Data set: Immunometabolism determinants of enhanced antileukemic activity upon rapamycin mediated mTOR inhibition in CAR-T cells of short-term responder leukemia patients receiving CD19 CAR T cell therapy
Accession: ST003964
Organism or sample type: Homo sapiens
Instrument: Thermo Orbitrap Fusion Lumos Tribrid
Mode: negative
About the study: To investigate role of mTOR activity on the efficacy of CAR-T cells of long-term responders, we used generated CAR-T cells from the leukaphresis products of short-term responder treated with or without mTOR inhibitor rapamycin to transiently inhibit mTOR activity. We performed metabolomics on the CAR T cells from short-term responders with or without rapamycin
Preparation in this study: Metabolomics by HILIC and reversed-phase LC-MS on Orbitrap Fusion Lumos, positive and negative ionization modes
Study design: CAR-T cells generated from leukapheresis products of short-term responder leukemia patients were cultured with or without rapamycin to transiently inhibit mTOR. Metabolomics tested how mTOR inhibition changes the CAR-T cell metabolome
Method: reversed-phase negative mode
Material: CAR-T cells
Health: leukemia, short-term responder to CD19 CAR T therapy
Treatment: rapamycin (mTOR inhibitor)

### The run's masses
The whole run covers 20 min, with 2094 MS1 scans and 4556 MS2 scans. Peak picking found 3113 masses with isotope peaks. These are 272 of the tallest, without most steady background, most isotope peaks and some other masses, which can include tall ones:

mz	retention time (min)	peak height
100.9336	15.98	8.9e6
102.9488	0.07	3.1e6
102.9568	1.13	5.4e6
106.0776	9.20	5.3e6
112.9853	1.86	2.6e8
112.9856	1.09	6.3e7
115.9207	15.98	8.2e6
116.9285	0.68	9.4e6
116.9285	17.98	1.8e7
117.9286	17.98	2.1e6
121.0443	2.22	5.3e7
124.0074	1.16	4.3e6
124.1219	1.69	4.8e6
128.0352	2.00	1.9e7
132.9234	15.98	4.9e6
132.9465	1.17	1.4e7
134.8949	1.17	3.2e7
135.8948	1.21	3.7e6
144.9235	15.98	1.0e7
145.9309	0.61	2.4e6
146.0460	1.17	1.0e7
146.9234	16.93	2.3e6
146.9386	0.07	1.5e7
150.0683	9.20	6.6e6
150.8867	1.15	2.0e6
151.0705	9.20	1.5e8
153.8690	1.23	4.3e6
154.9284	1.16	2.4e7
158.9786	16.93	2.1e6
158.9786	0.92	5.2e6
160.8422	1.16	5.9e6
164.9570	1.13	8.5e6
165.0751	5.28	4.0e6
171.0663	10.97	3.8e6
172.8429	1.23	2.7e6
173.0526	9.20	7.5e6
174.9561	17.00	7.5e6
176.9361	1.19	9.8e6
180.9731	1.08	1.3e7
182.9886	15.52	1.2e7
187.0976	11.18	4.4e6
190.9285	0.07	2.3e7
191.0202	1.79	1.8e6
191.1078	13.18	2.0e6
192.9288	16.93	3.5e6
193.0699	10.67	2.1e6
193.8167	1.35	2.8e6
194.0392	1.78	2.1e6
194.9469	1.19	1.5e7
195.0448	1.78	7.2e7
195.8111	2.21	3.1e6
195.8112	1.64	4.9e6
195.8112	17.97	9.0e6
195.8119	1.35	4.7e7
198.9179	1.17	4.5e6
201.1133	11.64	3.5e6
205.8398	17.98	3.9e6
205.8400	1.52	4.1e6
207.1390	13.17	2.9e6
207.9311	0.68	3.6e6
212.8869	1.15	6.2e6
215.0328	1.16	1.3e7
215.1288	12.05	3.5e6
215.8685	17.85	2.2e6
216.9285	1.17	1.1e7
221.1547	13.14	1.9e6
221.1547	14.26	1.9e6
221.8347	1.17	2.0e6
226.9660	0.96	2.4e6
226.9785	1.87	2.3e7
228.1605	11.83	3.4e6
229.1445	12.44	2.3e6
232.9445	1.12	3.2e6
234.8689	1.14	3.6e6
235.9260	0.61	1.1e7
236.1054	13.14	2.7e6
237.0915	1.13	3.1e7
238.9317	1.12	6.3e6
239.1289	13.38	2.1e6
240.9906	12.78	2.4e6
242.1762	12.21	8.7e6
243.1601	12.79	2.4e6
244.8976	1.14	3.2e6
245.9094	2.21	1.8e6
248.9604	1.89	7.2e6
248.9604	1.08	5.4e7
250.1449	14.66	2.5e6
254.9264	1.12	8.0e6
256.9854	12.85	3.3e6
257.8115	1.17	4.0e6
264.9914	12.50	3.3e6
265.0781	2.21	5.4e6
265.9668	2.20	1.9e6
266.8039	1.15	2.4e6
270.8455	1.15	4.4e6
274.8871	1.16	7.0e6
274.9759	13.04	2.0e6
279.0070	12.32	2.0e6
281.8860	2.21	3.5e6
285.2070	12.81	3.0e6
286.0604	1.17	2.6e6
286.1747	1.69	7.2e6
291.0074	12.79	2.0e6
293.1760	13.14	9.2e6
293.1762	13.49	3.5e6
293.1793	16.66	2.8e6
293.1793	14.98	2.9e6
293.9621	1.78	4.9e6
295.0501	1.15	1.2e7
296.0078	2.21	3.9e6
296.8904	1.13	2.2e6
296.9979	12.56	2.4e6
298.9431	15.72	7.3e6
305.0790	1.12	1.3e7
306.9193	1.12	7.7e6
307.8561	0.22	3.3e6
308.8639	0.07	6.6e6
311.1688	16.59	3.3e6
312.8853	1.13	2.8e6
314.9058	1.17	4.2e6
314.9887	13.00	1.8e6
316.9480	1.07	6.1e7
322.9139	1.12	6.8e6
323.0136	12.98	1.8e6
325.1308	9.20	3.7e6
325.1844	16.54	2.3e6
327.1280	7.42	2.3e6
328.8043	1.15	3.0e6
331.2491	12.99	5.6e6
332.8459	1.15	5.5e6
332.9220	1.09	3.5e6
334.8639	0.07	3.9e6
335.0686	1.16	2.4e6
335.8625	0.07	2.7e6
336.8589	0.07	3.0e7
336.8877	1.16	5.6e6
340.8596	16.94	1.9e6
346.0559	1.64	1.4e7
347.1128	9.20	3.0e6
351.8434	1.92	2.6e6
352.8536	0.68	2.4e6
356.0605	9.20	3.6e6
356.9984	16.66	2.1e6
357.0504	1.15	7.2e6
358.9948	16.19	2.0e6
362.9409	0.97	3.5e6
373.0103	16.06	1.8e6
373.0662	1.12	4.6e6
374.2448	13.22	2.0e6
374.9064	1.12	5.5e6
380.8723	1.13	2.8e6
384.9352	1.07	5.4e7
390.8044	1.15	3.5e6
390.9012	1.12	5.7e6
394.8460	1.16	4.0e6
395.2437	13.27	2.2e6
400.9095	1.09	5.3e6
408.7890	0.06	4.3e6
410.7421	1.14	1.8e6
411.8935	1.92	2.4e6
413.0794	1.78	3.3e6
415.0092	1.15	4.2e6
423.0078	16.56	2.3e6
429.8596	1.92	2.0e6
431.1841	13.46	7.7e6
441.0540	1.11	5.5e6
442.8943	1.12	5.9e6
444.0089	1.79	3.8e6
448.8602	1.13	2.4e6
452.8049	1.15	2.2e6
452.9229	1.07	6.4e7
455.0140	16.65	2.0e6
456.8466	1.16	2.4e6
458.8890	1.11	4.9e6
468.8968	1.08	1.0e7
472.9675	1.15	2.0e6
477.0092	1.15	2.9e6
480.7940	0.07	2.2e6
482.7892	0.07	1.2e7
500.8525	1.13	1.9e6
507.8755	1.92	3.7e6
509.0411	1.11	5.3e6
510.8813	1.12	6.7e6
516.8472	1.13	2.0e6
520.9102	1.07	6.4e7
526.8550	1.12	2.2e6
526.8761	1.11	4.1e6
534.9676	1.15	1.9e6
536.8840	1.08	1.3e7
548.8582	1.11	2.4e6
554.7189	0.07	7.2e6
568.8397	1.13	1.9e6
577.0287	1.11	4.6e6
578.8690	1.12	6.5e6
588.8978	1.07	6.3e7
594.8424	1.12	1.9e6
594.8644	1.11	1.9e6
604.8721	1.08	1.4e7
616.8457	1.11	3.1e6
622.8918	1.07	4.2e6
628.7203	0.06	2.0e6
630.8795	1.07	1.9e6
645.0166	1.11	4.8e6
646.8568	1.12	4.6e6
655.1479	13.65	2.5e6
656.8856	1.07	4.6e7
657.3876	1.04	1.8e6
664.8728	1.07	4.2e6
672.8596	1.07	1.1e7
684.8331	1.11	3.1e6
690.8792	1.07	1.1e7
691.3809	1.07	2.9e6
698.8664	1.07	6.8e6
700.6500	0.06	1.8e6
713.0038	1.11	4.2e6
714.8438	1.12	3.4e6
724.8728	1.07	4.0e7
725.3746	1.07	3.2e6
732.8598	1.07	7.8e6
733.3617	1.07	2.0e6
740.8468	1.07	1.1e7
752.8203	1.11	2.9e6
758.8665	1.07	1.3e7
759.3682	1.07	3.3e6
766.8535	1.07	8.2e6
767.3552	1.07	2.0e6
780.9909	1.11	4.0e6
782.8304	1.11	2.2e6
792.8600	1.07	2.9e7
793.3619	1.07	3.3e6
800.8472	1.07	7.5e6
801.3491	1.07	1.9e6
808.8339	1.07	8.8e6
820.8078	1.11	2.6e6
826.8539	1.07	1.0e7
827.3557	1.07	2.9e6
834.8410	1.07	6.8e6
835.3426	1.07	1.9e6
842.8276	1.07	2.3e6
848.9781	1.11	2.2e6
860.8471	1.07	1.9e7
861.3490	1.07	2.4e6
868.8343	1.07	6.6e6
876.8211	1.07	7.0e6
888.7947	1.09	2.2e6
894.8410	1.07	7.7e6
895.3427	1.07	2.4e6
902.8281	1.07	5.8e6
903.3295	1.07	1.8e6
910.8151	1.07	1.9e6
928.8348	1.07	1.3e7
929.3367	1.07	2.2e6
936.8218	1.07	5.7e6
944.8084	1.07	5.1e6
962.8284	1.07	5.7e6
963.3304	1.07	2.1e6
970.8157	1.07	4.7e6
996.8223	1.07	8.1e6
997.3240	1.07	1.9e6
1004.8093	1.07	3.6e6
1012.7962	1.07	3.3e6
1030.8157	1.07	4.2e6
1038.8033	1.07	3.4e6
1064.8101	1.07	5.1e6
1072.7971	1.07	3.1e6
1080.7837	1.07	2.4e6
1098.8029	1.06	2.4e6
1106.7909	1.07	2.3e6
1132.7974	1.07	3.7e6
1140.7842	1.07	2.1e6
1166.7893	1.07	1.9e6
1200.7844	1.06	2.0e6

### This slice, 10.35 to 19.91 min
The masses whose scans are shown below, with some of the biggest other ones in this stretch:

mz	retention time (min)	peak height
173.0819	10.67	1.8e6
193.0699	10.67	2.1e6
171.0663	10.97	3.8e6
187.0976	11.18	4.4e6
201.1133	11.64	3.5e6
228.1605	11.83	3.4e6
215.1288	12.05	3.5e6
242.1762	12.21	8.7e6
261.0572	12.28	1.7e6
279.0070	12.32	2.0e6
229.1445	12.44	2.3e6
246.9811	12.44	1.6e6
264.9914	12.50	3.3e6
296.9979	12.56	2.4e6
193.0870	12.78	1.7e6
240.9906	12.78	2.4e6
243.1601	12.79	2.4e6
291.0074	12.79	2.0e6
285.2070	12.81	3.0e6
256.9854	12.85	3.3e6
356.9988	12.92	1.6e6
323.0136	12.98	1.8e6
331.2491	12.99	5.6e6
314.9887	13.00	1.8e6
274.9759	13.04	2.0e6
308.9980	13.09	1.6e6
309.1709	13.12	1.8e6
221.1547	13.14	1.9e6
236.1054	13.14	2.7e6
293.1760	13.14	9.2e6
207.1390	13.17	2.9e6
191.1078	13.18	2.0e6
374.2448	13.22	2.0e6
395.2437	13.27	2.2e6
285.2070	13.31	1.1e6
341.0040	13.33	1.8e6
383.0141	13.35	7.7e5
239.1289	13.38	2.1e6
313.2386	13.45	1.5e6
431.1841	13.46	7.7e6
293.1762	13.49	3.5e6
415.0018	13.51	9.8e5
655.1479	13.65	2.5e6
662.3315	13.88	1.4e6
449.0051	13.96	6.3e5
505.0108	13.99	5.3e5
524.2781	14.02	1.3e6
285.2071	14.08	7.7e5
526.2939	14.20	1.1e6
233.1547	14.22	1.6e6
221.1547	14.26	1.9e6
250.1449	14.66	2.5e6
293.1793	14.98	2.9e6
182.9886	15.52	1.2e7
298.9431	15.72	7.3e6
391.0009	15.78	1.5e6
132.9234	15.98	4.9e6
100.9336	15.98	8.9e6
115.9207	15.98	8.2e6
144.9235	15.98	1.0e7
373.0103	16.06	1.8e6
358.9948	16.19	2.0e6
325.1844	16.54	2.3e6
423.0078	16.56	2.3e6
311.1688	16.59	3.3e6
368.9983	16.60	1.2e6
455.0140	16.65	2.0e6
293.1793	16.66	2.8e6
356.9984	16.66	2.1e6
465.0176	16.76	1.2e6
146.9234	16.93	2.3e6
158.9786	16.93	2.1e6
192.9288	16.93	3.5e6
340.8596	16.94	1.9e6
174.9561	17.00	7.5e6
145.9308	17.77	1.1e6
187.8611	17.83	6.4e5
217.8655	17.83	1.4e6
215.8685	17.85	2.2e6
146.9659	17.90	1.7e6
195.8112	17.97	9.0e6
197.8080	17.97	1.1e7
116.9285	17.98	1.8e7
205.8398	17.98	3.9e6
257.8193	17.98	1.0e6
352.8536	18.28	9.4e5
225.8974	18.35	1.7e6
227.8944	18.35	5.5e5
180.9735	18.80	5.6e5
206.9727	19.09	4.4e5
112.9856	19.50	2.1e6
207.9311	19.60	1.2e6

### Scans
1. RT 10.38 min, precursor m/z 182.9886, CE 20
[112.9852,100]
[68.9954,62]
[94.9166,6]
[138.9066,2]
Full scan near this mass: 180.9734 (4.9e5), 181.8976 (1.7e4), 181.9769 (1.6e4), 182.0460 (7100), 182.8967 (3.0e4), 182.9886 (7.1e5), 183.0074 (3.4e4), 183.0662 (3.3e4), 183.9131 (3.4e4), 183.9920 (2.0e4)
Assigned ions: 112.9852 C2F3O2-, 68.9954 CF3-. Composition C3HF6O2-; not identified further. Likely class: Organooxygen compounds.

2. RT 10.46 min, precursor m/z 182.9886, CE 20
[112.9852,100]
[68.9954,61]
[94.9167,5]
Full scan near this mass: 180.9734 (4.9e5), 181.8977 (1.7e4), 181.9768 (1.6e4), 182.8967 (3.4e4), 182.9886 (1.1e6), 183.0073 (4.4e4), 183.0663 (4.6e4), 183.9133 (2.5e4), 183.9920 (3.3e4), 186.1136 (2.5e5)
Assigned ions: 112.9852 C2F3O2-, 68.9954 CF3-. Composition C3HF6O2-; not identified further. Likely class: Organooxygen compounds.

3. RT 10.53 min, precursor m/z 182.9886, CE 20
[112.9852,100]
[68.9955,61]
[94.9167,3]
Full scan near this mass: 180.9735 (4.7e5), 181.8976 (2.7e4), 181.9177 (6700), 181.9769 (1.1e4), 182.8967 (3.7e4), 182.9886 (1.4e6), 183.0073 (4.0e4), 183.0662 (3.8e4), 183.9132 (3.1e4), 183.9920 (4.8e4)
Composition C3HF6O2-; not identified further. Likely class: Organooxygen compounds.

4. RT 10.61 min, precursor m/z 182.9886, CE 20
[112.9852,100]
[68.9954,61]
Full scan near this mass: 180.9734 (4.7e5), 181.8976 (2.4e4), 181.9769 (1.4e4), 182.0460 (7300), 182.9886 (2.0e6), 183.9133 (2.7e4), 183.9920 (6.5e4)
Assigned ions: 112.9852 C2F3O2-, 68.9954 CF3-. Composition C3HF6O2-; not identified further.

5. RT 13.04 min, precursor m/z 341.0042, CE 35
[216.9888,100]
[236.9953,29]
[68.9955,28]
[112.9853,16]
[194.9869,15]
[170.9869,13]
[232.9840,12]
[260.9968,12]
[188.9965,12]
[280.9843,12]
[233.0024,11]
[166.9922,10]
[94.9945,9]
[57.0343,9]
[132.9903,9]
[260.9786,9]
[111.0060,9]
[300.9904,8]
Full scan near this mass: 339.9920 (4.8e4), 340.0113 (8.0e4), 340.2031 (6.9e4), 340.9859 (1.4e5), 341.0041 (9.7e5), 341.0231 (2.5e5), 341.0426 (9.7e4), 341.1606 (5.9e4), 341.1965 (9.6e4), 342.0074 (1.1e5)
Unassigned.

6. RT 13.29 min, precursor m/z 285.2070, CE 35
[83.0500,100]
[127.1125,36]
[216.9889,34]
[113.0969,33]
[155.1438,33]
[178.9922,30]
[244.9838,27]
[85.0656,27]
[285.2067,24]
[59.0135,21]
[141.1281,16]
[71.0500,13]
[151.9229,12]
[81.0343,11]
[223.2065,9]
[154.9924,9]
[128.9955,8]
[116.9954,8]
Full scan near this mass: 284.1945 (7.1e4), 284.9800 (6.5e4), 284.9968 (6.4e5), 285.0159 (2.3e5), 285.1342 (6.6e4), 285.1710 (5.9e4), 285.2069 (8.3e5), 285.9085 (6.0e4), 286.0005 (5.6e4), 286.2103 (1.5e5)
Peaks explained: 155.1438 C10H19O-, 127.1125 C8H15O-, 113.0969 C7H13O-, 83.0500 C5H7O-. Composition C16H29O4-; not identified further. Likely class: Fatty Acyls.

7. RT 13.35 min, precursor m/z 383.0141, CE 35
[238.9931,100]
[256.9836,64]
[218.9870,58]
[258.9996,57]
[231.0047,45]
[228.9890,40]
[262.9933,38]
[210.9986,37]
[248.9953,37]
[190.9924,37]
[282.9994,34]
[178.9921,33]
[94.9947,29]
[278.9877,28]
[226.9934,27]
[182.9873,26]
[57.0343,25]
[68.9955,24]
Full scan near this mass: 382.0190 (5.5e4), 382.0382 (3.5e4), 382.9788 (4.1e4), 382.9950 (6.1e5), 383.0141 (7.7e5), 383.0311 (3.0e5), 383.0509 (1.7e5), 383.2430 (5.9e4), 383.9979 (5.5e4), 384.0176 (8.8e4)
No annotation. The spectrum may be mixed.

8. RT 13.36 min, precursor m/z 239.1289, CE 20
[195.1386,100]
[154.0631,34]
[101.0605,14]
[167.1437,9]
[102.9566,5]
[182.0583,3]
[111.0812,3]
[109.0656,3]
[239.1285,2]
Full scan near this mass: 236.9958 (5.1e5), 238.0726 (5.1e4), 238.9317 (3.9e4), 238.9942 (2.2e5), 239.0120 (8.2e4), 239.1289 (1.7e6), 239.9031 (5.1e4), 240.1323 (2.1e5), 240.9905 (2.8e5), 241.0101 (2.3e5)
C13H19O4-; most likely C13H20O4 as [M-H]-. No structure assigned.
Possible structures for C13H20O4 [M-H]- (probability): CC(C)CC(=O)C1=C(O)C(CC(C)C)OC1=O (7%); CC(C)(C)C(=O)C1(O)OC(=O)C=C1C(C)(C)C (in silico) (7%); not listed (86%)

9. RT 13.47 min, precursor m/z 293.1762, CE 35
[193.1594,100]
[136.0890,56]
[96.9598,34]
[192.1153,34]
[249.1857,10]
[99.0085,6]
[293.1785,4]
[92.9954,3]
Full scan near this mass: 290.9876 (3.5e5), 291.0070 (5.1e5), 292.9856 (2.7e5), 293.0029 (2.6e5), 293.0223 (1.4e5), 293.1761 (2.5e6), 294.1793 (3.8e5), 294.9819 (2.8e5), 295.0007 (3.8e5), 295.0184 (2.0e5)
Fragment formulas: 249.1857 C16H25O2-, 193.1594 C13H21O-. C17H25O4-; most likely C17H26O4 as [M-H]-. No structure assigned.

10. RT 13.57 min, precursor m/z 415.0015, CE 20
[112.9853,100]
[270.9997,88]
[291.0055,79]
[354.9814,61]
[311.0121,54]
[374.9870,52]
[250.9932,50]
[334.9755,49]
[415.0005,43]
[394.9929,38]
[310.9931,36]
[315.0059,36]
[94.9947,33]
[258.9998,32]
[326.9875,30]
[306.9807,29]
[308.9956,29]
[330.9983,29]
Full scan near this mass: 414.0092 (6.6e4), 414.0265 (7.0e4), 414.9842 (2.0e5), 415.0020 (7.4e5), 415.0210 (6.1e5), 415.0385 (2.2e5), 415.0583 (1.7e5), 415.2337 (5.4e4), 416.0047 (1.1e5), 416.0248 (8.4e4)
Unknown. The spectrum may be mixed.

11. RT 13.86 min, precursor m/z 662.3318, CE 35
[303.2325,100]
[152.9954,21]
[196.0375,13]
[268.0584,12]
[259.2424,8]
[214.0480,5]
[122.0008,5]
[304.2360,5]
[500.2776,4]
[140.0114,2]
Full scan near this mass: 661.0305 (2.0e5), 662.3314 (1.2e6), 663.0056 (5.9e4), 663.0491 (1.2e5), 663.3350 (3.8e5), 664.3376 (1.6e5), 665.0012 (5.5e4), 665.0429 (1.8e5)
Assigned product ions: 303.2325 C20H31O2-, 268.0584 C8H15NO7P-, 259.2424 C19H31-, 214.0480 C5H13NO6P-, 196.0375 C5H11NO5P-, 152.9954 C3H6O5P-. C31H53NO12P-; most likely C31H54NO12P as [M-H]-. No structure assigned.
Possible structures for C31H54NO12P [M-H]- (probability): CCCCCC=CCC=CCC=CCC=CCCCC(=O)OCC(O)COP(=O)(O)OCCNCC1(O)OCC(O)C(O)C1O (in silico) (7%); CCCCCC=CCC=CCC=CCC=CCCCC(=O)OC(CO)COP(=O)(O)OCCNCC1(O)OCC(O)C(O)C1O (in silico) (6%); not listed (87%)

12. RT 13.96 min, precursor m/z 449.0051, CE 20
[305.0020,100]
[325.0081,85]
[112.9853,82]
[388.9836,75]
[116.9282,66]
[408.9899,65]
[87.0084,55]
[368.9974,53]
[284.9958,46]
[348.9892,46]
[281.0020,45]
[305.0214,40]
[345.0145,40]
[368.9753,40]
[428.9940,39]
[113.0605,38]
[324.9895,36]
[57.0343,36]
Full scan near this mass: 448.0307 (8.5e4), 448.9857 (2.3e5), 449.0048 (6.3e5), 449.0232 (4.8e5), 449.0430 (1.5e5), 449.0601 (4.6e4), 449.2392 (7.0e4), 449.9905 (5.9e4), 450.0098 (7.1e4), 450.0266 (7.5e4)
Mass differences fit C2H4O2 to 388.9836. The spectrum may be mixed.

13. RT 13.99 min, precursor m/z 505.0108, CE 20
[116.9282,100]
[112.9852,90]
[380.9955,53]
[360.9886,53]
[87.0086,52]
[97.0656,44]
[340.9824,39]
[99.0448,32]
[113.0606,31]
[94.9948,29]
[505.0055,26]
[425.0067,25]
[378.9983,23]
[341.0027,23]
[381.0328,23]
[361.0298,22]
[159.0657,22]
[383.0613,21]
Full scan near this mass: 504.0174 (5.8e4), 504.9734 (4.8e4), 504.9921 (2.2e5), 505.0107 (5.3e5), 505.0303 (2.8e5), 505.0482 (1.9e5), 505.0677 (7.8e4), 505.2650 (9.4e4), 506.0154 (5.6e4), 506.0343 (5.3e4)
Not annotated. The spectrum may be mixed.

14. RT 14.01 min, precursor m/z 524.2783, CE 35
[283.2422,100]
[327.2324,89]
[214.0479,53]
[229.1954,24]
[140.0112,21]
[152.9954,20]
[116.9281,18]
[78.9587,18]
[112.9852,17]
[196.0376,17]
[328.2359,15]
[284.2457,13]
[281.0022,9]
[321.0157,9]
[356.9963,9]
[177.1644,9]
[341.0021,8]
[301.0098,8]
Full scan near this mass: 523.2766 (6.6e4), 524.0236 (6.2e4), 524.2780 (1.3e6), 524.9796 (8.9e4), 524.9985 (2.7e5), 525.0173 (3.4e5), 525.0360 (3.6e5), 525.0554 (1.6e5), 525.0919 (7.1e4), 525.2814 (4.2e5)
Fragments: 327.2324 C22H31O2-, 283.2422 C21H31-, 229.1954 C17H25-, 214.0479 C5H13NO6P-. Lipid: LPE 22:6 (C27H44NO7P, [M-H]-). The chain is known only by its carbons and double bonds.

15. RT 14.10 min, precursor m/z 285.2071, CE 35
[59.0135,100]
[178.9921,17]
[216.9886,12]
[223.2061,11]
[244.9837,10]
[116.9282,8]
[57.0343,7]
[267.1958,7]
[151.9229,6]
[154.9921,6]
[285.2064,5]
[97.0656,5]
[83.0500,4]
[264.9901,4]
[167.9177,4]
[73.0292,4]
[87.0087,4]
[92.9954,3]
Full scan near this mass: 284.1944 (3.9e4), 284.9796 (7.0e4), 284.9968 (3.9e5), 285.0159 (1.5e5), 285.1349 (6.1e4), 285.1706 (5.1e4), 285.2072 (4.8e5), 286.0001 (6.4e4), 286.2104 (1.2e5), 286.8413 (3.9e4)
Assigned product ions: 267.1958 C16H27O3-, 223.2061 C15H27O-, 97.0656 C6H9O-, 83.0500 C5H7O-, 59.0135 C2H3O2-, 57.0343 C3H5O-. Composition C16H29O4-; not identified further.

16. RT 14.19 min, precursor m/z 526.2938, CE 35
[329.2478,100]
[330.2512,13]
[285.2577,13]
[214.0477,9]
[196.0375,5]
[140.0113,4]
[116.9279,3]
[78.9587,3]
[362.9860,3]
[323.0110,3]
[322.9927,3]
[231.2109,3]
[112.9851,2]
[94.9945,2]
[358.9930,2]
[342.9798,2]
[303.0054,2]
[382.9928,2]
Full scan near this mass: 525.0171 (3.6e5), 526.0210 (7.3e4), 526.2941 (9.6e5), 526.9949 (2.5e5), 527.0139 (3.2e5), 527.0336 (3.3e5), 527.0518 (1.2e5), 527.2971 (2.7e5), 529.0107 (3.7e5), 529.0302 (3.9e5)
Peaks explained: 329.2478 C22H33O2-, 285.2577 C21H33-, 214.0477 C5H13NO6P-, 196.0375 C5H11NO5P-. C27H45NO7P-; most likely C27H46NO7P as [M-H]-. No structure assigned. Likely class: Glycerophospholipids. The spectrum may be mixed.

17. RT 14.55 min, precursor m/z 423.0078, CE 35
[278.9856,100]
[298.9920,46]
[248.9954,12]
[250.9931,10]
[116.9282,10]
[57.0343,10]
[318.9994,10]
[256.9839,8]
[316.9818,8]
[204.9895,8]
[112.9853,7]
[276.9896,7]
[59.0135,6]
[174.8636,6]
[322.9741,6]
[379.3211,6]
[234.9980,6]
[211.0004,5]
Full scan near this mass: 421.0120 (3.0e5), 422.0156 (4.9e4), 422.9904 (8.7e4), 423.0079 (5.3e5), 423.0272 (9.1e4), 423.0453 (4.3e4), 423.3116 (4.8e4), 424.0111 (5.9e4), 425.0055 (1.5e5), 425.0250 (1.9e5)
No annotation.

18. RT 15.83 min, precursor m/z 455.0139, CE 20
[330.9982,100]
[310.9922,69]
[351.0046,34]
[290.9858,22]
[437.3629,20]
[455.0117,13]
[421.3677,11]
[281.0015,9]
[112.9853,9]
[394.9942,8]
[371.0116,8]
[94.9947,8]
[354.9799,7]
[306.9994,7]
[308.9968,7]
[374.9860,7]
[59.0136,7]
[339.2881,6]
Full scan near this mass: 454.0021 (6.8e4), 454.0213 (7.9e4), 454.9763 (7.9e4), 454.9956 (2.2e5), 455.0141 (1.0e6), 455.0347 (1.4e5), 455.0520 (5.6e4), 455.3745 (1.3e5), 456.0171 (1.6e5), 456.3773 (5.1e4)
Unknown.

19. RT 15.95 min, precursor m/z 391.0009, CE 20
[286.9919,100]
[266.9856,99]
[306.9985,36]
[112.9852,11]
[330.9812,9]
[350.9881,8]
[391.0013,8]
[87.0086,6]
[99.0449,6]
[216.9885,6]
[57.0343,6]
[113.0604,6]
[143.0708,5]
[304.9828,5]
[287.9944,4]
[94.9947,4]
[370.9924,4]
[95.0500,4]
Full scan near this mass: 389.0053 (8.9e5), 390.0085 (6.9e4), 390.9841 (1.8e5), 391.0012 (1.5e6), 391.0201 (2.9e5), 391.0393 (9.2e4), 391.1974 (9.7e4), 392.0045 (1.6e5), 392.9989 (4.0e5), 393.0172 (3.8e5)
No confident match or formula.

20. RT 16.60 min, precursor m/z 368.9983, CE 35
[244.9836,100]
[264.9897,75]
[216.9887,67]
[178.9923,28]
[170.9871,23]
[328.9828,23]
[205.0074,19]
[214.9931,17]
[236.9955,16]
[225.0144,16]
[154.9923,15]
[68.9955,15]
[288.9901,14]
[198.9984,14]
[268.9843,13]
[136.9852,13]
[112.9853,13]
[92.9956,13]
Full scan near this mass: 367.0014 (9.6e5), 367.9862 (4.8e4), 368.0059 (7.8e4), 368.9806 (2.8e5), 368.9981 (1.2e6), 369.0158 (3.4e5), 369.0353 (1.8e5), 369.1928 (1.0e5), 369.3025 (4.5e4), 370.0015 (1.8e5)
No confident match or formula.

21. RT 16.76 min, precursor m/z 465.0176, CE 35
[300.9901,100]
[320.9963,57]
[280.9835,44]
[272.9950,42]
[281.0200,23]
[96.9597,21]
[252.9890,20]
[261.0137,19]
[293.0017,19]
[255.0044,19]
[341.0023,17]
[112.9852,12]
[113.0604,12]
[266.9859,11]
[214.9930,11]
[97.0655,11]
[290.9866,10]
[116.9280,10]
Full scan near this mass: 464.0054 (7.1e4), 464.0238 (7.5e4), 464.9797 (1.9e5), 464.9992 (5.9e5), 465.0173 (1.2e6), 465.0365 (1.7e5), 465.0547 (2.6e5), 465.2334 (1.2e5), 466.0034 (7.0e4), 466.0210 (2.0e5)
Not annotated. The spectrum may be mixed.

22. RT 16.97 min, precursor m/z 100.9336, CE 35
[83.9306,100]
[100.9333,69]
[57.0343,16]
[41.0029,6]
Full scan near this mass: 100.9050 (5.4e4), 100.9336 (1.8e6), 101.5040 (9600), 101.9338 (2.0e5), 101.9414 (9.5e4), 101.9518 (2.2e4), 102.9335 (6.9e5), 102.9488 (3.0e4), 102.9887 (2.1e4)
Unassigned.

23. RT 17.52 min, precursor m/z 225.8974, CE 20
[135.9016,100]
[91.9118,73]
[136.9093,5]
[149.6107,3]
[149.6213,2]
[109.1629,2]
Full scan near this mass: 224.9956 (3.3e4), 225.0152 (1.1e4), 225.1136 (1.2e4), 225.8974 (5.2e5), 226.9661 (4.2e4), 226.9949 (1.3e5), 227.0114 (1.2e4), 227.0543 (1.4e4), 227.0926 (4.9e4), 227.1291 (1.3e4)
Likely inorganic or metal-containing ion.

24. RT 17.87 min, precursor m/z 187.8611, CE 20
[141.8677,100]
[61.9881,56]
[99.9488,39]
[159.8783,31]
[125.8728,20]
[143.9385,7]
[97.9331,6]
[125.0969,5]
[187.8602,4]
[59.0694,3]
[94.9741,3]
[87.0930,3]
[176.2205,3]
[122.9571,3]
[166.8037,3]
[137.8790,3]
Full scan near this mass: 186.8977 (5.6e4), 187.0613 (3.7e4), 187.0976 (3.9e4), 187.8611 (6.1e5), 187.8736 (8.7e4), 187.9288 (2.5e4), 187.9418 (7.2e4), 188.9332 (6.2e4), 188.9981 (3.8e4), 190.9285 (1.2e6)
Likely inorganic or metal-containing ion.

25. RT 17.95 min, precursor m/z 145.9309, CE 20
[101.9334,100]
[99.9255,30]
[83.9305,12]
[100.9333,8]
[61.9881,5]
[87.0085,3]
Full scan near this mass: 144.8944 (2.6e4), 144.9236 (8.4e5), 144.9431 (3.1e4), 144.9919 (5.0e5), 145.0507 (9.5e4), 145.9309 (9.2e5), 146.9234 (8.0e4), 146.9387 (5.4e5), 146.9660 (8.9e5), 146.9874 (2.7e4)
Likely inorganic or metal-containing ion.

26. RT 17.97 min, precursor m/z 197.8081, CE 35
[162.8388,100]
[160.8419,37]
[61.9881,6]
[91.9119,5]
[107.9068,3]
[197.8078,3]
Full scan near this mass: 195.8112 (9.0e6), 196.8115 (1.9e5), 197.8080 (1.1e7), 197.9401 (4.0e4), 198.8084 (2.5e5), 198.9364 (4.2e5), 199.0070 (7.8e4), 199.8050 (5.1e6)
Likely inorganic or metal-containing ion.

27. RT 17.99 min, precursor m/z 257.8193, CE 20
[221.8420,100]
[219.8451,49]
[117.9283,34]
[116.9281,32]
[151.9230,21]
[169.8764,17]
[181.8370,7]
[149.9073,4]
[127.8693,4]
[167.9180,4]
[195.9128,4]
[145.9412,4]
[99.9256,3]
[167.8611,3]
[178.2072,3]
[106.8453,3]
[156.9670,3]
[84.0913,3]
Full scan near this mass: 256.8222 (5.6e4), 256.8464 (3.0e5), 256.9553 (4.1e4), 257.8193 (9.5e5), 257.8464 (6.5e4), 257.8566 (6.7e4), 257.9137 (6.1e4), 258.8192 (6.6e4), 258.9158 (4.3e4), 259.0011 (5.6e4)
Likely inorganic or metal-containing ion.

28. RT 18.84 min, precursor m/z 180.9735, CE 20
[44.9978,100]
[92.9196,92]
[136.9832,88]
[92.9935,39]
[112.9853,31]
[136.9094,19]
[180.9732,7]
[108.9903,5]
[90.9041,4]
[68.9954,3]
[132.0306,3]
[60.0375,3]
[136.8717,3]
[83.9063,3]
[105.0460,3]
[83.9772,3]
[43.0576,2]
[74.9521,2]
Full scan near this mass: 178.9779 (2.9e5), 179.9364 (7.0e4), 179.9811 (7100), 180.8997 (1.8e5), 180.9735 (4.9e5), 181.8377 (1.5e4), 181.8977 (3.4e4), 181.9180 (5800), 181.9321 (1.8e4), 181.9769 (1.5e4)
Likely inorganic or metal-containing ion.

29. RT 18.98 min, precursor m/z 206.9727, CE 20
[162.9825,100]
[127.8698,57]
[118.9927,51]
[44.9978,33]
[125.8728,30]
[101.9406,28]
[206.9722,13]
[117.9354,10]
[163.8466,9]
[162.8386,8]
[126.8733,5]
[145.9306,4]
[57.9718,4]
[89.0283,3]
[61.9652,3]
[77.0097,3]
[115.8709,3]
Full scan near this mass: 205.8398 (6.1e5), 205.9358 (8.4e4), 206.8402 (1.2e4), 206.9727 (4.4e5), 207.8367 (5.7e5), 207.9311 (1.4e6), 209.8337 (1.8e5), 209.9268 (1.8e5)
Likely inorganic or metal-containing ion.

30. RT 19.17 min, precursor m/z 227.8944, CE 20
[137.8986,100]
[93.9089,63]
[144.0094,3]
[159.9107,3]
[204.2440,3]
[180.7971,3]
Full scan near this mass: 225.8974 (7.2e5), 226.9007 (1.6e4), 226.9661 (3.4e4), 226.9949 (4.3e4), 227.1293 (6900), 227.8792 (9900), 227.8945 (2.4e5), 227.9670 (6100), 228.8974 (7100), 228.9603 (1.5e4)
Likely inorganic or metal-containing ion.

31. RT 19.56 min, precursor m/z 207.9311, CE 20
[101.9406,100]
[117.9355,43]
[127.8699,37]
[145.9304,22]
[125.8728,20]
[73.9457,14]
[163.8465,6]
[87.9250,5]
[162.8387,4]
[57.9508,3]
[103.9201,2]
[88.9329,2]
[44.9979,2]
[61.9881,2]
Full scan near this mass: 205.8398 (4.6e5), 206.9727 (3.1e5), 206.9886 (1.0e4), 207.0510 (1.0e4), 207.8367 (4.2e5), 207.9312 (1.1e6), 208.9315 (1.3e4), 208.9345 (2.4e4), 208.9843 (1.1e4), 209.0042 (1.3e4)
Likely inorganic or metal-containing ion.

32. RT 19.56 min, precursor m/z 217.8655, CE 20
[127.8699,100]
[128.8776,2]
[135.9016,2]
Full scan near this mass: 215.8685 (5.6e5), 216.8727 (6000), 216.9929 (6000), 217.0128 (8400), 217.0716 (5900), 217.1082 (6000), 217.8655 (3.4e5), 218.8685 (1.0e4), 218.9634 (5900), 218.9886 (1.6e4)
Likely inorganic or metal-containing ion. A better scan would help confirm this.

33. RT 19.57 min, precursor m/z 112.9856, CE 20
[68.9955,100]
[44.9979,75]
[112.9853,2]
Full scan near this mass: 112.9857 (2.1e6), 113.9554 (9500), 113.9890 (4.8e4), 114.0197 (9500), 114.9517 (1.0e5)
Mass differences fit CO2 to 68.9955. [M-H]- of C2HF3O2, probably Trifluoroacetic acid, O=C(O)C(F)(F)F. Likely class: Carboxylic acids and derivatives.
Possible structures for C2HF3O2 [M-H]- (probability): Trifluoroacetic acid, O=C(O)C(F)(F)F (81%); not listed (19%)

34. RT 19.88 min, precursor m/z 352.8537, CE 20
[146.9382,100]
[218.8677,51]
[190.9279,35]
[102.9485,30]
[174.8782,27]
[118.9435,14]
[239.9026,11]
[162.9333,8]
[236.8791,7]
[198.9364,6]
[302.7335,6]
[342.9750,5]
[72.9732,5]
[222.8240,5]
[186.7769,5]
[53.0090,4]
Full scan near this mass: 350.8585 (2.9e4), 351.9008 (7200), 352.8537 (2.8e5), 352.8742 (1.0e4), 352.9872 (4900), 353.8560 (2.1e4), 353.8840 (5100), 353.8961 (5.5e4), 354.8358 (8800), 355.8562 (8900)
Likely inorganic or metal-containing ion.

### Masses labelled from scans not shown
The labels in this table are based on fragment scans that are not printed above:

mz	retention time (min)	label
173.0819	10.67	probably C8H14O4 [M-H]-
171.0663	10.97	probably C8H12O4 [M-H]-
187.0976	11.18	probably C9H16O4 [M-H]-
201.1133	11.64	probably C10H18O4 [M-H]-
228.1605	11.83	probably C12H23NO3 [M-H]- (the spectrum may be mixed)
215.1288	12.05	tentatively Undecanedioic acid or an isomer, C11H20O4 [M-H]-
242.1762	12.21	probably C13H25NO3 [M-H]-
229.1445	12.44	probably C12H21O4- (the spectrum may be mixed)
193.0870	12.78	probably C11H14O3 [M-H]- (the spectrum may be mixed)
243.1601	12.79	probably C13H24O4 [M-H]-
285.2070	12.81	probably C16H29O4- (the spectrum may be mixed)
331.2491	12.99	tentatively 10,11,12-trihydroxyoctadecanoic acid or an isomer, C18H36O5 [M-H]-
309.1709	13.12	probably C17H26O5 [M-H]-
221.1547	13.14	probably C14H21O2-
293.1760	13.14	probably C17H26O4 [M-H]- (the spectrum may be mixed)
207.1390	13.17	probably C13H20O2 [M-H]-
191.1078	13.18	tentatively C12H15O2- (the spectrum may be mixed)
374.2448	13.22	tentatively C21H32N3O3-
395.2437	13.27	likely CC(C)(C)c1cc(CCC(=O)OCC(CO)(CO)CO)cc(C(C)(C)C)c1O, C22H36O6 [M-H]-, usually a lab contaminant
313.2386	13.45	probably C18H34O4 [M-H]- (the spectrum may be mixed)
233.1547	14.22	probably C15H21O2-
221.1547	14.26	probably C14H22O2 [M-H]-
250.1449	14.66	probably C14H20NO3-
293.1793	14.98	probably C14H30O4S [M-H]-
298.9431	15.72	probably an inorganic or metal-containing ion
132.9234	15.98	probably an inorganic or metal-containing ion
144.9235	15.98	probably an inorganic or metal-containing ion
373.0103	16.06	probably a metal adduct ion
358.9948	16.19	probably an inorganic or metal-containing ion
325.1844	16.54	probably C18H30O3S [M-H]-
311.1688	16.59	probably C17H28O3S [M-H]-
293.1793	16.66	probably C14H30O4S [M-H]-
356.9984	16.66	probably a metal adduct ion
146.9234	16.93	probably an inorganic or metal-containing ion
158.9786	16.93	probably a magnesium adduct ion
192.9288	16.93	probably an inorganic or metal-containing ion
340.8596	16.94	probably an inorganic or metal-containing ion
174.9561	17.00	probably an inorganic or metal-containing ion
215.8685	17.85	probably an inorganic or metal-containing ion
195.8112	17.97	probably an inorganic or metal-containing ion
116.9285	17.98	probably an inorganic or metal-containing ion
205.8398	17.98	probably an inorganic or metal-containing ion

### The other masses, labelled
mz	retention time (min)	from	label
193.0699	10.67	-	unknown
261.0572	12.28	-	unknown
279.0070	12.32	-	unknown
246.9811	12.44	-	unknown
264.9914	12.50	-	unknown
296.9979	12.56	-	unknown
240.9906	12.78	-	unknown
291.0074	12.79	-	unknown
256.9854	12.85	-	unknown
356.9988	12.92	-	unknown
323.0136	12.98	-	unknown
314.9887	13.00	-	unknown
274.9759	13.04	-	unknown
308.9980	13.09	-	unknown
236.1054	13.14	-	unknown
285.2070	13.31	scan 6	C16H29O4-
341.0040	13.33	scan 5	unknown
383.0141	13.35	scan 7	unknown
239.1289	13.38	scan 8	probably C13H20O4 [M-H]-
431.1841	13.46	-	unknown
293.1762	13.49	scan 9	probably C17H26O4 [M-H]-
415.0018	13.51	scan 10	unknown
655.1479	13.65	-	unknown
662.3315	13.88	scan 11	probably C31H54NO12P [M-H]-
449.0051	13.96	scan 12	unknown
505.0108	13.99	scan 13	unknown
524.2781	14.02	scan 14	LPE 22:6, C27H44NO7P [M-H]-
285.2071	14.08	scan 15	C16H29O4-
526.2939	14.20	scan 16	probably C27H46NO7P [M-H]- (the spectrum may be mixed)
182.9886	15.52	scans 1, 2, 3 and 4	C3HF6O2-
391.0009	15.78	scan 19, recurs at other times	unknown (perhaps background, or a peak's tail)
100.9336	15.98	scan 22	unknown
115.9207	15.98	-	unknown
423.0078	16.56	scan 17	unknown
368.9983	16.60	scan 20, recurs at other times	unknown (perhaps background, or a peak's tail)
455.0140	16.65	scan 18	unknown
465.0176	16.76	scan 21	unknown
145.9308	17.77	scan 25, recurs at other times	probably an inorganic or metal-containing ion (perhaps background, or a peak's tail)
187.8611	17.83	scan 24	probably an inorganic or metal-containing ion
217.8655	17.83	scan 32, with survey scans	probably an isotope peak of 215.8685
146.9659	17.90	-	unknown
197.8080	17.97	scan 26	probably an inorganic or metal-containing ion
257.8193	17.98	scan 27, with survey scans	probably an isotope peak of 255.8223
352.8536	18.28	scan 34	probably an inorganic or metal-containing ion
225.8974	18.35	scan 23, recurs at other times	probably an inorganic or metal-containing ion (perhaps background, or a peak's tail)
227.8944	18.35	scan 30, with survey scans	probably an isotope peak of 225.8974
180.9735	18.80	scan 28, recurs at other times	probably an inorganic or metal-containing ion (perhaps background, or a peak's tail)
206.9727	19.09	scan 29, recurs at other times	probably an inorganic or metal-containing ion (perhaps background, or a peak's tail)
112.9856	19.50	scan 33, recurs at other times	likely Trifluoroacetic acid, C2HF3O2 [M-H]-, usually a lab contaminant (perhaps background, or a peak's tail)
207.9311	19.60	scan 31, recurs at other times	probably an inorganic or metal-containing ion (perhaps background, or a peak's tail)